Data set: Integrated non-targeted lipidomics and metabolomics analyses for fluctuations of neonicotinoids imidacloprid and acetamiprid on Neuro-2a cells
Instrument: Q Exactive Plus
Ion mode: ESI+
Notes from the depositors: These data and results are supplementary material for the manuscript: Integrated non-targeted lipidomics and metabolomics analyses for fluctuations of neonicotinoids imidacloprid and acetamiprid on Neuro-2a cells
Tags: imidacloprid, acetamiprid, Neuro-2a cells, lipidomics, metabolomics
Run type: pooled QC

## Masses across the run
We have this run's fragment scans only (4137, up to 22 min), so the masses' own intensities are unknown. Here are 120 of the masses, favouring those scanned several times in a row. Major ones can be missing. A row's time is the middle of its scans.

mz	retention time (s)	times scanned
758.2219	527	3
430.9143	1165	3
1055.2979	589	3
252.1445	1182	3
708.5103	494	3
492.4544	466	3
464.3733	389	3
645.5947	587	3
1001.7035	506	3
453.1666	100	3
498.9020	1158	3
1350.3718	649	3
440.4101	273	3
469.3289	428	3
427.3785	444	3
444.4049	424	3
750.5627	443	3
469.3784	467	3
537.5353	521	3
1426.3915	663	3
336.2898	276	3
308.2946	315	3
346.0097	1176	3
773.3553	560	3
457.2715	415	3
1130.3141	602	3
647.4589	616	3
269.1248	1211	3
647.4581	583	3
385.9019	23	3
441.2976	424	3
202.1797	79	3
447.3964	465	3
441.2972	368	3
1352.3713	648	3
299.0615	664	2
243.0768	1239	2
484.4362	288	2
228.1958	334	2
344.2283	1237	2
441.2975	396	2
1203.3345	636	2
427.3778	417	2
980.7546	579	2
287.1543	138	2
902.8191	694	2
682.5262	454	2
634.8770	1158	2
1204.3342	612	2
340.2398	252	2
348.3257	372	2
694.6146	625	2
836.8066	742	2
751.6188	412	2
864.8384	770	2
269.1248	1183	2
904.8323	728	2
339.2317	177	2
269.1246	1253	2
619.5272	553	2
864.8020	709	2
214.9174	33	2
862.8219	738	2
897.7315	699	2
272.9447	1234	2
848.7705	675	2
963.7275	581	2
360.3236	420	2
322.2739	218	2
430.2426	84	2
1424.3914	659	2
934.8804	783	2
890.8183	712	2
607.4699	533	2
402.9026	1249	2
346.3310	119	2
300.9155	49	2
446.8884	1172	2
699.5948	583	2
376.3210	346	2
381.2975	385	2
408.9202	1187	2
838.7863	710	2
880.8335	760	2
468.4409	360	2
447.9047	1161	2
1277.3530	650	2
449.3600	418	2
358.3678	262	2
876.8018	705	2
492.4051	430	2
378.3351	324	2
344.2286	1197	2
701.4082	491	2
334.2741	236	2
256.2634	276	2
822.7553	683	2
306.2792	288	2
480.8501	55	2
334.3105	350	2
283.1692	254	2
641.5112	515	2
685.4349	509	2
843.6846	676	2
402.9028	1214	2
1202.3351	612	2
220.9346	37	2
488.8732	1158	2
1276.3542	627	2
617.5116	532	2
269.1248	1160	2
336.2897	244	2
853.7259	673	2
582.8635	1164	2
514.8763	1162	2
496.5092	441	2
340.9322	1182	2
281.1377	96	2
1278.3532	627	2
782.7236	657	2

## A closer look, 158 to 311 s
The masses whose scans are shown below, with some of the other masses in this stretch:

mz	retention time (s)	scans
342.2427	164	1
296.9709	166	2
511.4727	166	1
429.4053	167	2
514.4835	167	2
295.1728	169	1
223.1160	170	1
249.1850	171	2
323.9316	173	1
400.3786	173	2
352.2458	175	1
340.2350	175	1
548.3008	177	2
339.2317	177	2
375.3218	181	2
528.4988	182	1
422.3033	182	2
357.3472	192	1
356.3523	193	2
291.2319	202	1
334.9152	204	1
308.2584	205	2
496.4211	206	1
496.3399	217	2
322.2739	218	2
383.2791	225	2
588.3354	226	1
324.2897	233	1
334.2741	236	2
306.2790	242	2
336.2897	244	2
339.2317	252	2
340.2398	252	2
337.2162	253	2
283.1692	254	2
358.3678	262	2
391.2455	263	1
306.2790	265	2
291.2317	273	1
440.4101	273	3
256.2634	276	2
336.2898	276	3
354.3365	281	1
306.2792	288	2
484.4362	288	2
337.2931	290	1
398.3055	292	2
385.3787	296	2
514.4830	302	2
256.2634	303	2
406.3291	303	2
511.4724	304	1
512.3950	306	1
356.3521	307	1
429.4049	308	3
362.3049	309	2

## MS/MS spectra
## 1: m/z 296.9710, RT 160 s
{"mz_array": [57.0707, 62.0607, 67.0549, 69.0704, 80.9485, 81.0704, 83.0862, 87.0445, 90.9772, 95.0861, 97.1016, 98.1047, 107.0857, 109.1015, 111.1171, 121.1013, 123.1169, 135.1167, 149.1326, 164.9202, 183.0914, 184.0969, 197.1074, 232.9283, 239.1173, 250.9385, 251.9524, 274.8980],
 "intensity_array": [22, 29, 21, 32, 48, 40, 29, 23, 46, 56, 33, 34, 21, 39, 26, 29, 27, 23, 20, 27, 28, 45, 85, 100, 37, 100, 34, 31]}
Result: By mass alone: 95.0861 C7H11+, 87.0445 C4H7O2+, 83.0862 C6H11+, 81.0704 C6H9+, 69.0704 C5H9+, 67.0549 C5H7+, 62.0607 C2H8NO+, 57.0707 C4H9+. No formula scored well. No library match.

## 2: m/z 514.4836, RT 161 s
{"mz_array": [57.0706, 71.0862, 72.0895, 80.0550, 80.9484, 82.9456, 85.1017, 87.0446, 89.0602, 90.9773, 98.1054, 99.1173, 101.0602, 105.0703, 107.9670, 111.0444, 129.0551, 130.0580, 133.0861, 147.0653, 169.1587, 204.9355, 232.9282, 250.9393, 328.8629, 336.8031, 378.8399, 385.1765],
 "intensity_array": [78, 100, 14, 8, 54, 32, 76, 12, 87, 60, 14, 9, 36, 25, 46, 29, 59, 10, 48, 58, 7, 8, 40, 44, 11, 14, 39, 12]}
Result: By mass alone: 133.0861 C6H13O3+, 129.0551 C6H9O3+, 111.0444 C6H7O2+, 105.0703 C8H9+, 101.0602 C5H9O2+, 99.1173 C7H15+, 89.0602 C4H9O2+, 87.0446 C4H7O2+, 85.1017 C6H13+, 71.0862 C5H11+, 57.0706 C4H9+. Commonly read as 133.0861 (polyethylene glycol unit), 89.0602 (polyethylene glycol unit), though other structures fit. No formula scored well. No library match.

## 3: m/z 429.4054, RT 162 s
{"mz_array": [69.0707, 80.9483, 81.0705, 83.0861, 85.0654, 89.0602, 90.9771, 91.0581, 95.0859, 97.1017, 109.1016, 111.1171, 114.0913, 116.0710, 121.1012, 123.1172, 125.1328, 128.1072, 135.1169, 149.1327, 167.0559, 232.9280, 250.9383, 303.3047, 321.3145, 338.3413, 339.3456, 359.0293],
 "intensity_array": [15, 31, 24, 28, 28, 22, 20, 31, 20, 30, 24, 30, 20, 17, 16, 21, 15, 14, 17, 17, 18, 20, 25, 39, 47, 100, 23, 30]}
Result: Ion formula probably C25H53N2O3+. A better scan would help confirm this.
Fragment ions:
  69.0707 = C5H9+
  81.0705 = C6H9+
  83.0861 = C6H11+
  85.0654 = C5H9O+
  95.0859 = C7H11+
  97.1017 = C7H13+
  109.1016 = C8H13+
  111.1171 = C8H15+
  114.0913 = C6H12NO+
  116.0710 = C5H10NO2+
  121.1012 = C9H13+
  125.1328 = C9H17+
  128.1072 = C7H14NO+
  135.1169 = C10H15+
  149.1327 = C11H17+
  303.3047 = C22H39+
  338.3413 = C22H44NO+ (C3H9NO2 lost)

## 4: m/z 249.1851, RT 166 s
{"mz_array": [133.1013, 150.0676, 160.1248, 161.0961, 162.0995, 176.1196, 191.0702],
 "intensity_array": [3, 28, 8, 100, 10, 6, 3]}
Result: Likely formula C16H24O2 ([M+H]+, ion C16H25O2+).
Fragment ions:
  150.0676 = C9H10O2+•
  161.0961 = C11H13O+ (C5H12O lost)

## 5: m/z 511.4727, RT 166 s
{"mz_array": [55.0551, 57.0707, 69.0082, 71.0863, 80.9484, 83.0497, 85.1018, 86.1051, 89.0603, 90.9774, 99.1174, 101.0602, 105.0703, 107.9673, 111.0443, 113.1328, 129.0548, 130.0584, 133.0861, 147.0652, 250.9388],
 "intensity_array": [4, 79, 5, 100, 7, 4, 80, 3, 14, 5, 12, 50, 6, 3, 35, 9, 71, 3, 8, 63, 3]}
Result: Composition C32H63O4+; not identified further. Class: Fatty Acyls. A better scan would help confirm this.
Fragment ions:
  57.0707 = C4H9+
  71.0863 = C5H11+
  83.0497 = C5H7O+
  85.1018 = C6H13+
  99.1174 = C7H15+
  101.0602 = C5H9O2+
  105.0703 = C8H9+
  111.0443 = C6H7O2+
  113.1328 = C8H17+
  129.0548 = C6H9O3+
  147.0652 = C6H11O4+

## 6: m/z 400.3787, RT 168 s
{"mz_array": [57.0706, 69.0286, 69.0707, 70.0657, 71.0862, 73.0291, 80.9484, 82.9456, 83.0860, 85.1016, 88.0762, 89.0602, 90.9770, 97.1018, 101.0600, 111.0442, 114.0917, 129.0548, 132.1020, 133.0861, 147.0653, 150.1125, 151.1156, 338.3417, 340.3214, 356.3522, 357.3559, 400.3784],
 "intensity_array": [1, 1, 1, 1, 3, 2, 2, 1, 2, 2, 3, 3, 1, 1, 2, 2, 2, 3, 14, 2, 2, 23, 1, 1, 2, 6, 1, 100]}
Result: Ion formula probably C24H50NO3+.
Fragment ions:
  57.0706 = C4H9+
  69.0707 = C5H9+
  71.0862 = C5H11+
  73.0291 = C3H5O2+
  83.0860 = C6H11+
  85.1016 = C6H13+
  88.0762 = C4H10NO+
  97.1018 = C7H13+
  101.0600 = C5H9O2+
  111.0442 = C6H7O2+
  114.0917 = C6H12NO+
  129.0548 = C6H9O3+
  132.1020 = C6H14NO2+
  150.1125 = C6H16NO3+
  338.3417 = C22H44NO+ (C2H6O2 lost)
  340.3214 = C21H42NO2+ (C3H8O lost)
  356.3522 = C22H46NO2+ (C2H4O lost)
  400.3784 = C24H50NO3+ precursor

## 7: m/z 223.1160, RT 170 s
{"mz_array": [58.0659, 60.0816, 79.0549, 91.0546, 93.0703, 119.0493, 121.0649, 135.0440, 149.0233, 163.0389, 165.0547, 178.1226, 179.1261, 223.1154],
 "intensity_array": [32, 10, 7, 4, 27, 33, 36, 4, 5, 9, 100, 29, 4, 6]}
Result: Ion formula probably C12H16NO3+. The selected precursor is its M+1 isotope peak.

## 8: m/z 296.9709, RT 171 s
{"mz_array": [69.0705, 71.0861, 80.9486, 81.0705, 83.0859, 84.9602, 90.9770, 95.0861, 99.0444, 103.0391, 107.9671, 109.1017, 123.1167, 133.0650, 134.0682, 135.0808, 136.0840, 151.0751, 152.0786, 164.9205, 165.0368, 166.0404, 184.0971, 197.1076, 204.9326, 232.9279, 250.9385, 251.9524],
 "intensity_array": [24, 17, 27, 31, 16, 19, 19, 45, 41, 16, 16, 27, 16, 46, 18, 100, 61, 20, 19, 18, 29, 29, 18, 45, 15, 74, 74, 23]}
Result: By mass alone: 95.0861 C7H11+, 83.0859 C6H11+, 81.0705 C6H9+, 71.0861 C5H11+, 69.0705 C5H9+. No formula scored well. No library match.

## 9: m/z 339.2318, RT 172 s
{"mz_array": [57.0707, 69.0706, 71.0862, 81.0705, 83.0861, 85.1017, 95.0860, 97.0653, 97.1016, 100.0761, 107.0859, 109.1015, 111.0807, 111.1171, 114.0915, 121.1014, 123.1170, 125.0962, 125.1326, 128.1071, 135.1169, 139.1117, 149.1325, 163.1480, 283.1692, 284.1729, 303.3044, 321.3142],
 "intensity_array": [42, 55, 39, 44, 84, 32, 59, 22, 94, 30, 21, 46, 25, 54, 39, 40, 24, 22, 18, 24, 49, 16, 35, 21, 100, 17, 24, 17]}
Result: Mass differences fit C4H8 to 283.1692. By mass alone: 163.1480 C12H19+, 149.1325 C11H17+, 135.1169 C10H15+, 128.1071 C7H14NO+, 125.1326 C9H17+, 125.0962 C8H13O+, 121.1014 C9H13+, 114.0915 C6H12NO+, 111.1171 C8H15+, 111.0807 C7H11O+, 109.1015 C8H13+, 107.0859 C8H11+, 100.0761 C5H10NO+, 97.1016 C7H13+, 97.0653 C6H9O+, 95.0860 C7H11+, 85.1017 C6H13+, 83.0861 C6H11+, 81.0705 C6H9+, 71.0862 C5H11+, 69.0706 C5H9+, 57.0707 C4H9+. No formula scored well. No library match.

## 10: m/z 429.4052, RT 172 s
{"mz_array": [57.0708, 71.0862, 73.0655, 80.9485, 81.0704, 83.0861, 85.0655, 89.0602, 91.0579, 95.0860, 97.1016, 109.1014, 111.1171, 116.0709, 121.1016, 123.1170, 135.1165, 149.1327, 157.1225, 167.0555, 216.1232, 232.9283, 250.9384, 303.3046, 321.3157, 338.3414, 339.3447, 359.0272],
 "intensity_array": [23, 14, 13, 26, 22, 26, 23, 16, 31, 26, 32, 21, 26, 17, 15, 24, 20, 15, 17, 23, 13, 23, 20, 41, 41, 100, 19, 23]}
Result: Ion formula probably C25H53N2O3+. A better scan would help confirm this.
Fragment ions:
  57.0708 = C4H9+
  71.0862 = C5H11+
  73.0655 = C4H9O+
  81.0704 = C6H9+
  83.0861 = C6H11+
  85.0655 = C5H9O+
  95.0860 = C7H11+
  97.1016 = C7H13+
  109.1014 = C8H13+
  111.1171 = C8H15+
  116.0709 = C5H10NO2+
  121.1016 = C9H13+
  135.1165 = C10H15+
  149.1327 = C11H17+
  157.1225 = C9H17O2+
  303.3046 = C22H39+
  321.3157 = C22H41O+
  338.3414 = C22H44NO+ (C3H9NO2 lost)

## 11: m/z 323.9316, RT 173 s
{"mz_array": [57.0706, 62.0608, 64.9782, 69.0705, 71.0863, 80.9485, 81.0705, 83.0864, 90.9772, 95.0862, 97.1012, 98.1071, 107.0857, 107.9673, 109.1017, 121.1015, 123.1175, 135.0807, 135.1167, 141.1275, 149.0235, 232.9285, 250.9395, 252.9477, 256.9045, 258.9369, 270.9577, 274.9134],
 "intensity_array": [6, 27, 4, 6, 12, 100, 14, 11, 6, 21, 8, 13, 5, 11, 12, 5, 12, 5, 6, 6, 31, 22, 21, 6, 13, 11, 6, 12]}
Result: By mass alone: 121.1015 C9H13+, 109.1017 C8H13+, 97.1012 C7H13+, 95.0862 C7H11+, 83.0864 C6H11+, 81.0705 C6H9+, 71.0863 C5H11+, 69.0705 C5H9+, 62.0608 C2H8NO+, 57.0706 C4H9+. No formula scored well. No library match.

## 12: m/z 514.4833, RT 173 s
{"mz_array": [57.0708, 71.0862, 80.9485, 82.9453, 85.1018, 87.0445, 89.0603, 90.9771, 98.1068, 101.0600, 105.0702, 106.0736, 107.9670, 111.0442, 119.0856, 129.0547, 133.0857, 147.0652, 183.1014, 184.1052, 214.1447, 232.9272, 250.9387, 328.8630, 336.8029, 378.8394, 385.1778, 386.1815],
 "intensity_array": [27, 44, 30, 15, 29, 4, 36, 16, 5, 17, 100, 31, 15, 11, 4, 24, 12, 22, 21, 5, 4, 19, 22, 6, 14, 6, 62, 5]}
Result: By mass alone: 111.0442 C6H7O2+, 105.0702 C8H9+, 101.0600 C5H9O2+, 89.0603 C4H9O2+, 85.1018 C6H13+, 71.0862 C5H11+. Commonly read as 89.0603 (polyethylene glycol unit), though other structures fit. No formula scored well. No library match.

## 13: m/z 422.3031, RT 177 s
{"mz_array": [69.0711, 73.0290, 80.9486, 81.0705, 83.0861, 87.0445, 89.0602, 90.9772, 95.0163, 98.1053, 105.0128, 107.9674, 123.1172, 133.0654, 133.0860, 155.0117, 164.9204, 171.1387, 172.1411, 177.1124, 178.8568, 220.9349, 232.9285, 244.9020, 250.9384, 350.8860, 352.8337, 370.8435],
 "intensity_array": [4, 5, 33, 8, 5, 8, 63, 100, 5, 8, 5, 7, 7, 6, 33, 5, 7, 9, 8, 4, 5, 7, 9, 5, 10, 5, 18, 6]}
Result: Composition C23H45KNO3+; not identified further. This ion alone may not settle the call. Much of the strong signal is not assigned to this ion.

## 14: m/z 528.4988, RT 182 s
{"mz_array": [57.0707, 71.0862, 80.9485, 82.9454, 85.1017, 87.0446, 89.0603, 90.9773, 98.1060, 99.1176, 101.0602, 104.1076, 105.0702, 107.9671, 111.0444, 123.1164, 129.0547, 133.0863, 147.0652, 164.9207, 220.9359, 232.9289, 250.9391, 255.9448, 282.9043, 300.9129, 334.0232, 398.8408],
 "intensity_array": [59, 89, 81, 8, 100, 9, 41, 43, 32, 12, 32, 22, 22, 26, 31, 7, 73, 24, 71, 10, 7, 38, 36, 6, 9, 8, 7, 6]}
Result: Ion formula probably C32H66NO4+. This ion alone may not settle the call.
Fragment ions:
  57.0707 = C4H9+
  71.0862 = C5H11+
  85.1017 = C6H13+
  87.0446 = C4H7O2+
  99.1176 = C7H15+
  101.0602 = C5H9O2+
  105.0702 = C8H9+
  111.0444 = C6H7O2+
  129.0547 = C6H9O3+
  147.0652 = C6H11O4+

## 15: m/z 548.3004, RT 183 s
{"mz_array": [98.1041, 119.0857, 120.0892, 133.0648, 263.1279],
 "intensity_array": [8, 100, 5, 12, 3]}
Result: Tentative formulas, best first: C33H42NO6+, score 0.60. Assuming C33H42NO6+: fragments: 133.0648 C9H9O+, 119.0857 C9H11+. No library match.

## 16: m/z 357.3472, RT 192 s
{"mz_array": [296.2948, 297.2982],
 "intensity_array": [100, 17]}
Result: Ion formula probably C21H45N2O2+.
Fragment ions:
  296.2948 = C19H38NO+ (C2H7NO lost)
Candidates for C21H44N2O2 [M+H]+, with the chance of each:
  43% 3-(hexadecanoylamino)-N,N-dimethylpropan-1-amine oxide, CCCCCCCCCCCCCCCC(=O)NCCC[N+](C)(C)[O-]
  57% not listed

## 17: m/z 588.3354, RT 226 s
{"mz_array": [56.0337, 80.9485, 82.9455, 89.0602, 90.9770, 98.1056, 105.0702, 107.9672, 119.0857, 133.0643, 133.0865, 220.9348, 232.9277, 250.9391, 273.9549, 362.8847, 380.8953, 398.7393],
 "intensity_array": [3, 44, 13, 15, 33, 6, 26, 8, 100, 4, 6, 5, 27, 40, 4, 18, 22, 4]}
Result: By mass alone: 133.0865 C6H13O3+, 119.0857 C9H11+, 105.0702 C8H9+, 89.0602 C4H9O2+. No formula scored well. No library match.

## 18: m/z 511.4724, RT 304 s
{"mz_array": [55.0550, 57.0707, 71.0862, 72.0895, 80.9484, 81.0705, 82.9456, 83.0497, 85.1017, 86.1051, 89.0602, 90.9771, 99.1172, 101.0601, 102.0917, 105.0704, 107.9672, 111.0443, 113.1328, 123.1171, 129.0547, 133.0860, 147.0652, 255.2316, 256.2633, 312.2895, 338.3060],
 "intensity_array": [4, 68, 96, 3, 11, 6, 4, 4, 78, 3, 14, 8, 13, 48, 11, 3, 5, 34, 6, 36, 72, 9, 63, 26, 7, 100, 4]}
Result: Composition C32H63O4+; not identified further.
Fragment ions:
  57.0707 = C4H9+
  71.0862 = C5H11+
  81.0705 = C6H9+
  83.0497 = C5H7O+
  85.1017 = C6H13+
  99.1172 = C7H15+
  101.0601 = C5H9O2+
  111.0443 = C6H7O2+
  113.1328 = C8H17+
  129.0547 = C6H9O3+
  147.0652 = C6H11O4+
  255.2316 = C16H31O2+

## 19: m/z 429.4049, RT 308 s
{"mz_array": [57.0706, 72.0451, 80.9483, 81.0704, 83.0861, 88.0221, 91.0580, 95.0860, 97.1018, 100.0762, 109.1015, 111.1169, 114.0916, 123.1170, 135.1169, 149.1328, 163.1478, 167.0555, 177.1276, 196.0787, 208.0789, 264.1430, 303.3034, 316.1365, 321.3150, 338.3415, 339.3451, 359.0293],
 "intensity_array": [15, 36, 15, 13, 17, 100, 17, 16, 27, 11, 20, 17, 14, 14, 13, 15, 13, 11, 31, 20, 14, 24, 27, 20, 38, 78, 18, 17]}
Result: Ion formula probably C25H53N2O3+. A better scan would help confirm this.
Fragment ions:
  57.0706 = C4H9+
  72.0451 = C3H6NO+
  81.0704 = C6H9+
  83.0861 = C6H11+
  95.0860 = C7H11+
  97.1018 = C7H13+
  100.0762 = C5H10NO+
  109.1015 = C8H13+
  111.1169 = C8H15+
  114.0916 = C6H12NO+
  135.1169 = C10H15+
  149.1328 = C11H17+
  163.1478 = C12H19+
  177.1276 = C12H17O+
  321.3150 = C22H41O+
  338.3415 = C22H44NO+ (C3H9NO2 lost)

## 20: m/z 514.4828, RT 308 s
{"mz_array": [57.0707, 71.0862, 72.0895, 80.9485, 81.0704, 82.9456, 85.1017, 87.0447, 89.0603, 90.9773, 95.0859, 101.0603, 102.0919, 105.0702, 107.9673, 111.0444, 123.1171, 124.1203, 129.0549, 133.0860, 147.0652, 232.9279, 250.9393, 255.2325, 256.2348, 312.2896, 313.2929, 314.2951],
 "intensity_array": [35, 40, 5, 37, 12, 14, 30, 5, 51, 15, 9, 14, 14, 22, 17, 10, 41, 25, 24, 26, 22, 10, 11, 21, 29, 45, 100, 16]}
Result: Ion formula probably C31H64NO4+. The call may need more than this one scan.
Fragment ions:
  57.0707 = C4H9+
  71.0862 = C5H11+
  81.0704 = C6H9+
  85.1017 = C6H13+
  87.0447 = C4H7O2+
  95.0859 = C7H11+
  101.0603 = C5H9O2+
  102.0919 = C5H12NO+
  105.0702 = C8H9+
  111.0444 = C6H7O2+
  129.0549 = C6H9O3+
  147.0652 = C6H11O4+
  255.2325 = C16H31O2+
  312.2896 = C19H38NO2+

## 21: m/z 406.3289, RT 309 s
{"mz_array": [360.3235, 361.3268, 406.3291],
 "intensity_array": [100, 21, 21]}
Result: Ion formula probably C23H45NNaO3+.
Fragment ions:
  360.3235 = C22H43NNaO+ (CH2O2 lost)
  406.3291 = C23H45NNaO3+ precursor

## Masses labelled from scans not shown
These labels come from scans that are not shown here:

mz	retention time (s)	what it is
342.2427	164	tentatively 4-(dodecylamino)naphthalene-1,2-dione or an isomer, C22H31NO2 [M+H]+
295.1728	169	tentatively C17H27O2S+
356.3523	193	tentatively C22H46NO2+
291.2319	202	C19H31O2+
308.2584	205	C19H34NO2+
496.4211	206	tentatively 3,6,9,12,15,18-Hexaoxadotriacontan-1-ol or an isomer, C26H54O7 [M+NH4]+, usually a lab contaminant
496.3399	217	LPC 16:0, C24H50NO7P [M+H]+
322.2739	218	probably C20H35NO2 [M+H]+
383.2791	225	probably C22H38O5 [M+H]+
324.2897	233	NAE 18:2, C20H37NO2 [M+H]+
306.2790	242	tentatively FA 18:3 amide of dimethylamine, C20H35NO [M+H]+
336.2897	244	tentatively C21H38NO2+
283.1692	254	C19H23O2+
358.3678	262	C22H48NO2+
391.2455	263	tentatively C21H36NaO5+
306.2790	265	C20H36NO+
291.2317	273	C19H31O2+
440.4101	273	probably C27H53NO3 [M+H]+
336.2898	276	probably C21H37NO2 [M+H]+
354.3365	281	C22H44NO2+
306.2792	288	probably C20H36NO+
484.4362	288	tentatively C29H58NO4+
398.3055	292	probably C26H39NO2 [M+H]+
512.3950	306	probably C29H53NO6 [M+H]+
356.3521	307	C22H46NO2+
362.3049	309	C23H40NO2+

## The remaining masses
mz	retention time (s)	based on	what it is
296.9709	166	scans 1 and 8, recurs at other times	unassigned (perhaps background, or a peak's tail)
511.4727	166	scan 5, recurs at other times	probably C32H63O4+ (perhaps background, or a peak's tail)
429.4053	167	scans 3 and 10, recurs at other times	tentatively C25H53N2O3+ (perhaps background, or a peak's tail)
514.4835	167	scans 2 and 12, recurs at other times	unassigned (perhaps background, or a peak's tail)
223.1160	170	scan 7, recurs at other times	perhaps an isotope peak of C12H16NO3+ (perhaps background, or a peak's tail)
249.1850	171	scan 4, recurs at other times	probably C16H24O2 [M+H]+ (perhaps background, or a peak's tail)
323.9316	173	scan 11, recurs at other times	unassigned (perhaps background, or a peak's tail)
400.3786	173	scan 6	tentatively C24H50NO3+
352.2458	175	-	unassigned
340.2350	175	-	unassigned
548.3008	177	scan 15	unassigned
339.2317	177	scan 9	unassigned
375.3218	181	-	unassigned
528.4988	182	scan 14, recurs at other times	tentatively C32H66NO4+ (perhaps background, or a peak's tail)
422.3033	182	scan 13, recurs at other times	probably C23H45KNO3+ (the spectrum may be mixed) (perhaps background, or a peak's tail)
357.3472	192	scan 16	tentatively C21H45N2O2+
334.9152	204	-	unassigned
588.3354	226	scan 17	unassigned
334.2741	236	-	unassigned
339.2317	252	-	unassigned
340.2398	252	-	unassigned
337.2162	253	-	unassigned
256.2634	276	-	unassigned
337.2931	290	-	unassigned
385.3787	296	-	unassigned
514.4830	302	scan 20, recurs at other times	tentatively C31H64NO4+ (perhaps background, or a peak's tail)
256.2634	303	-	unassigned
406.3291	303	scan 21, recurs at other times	tentatively C23H45NNaO3+ (perhaps background, or a peak's tail)
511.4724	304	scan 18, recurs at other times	C32H63O4+ (perhaps background, or a peak's tail)
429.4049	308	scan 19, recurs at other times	tentatively C25H53N2O3+ (perhaps background, or a peak's tail)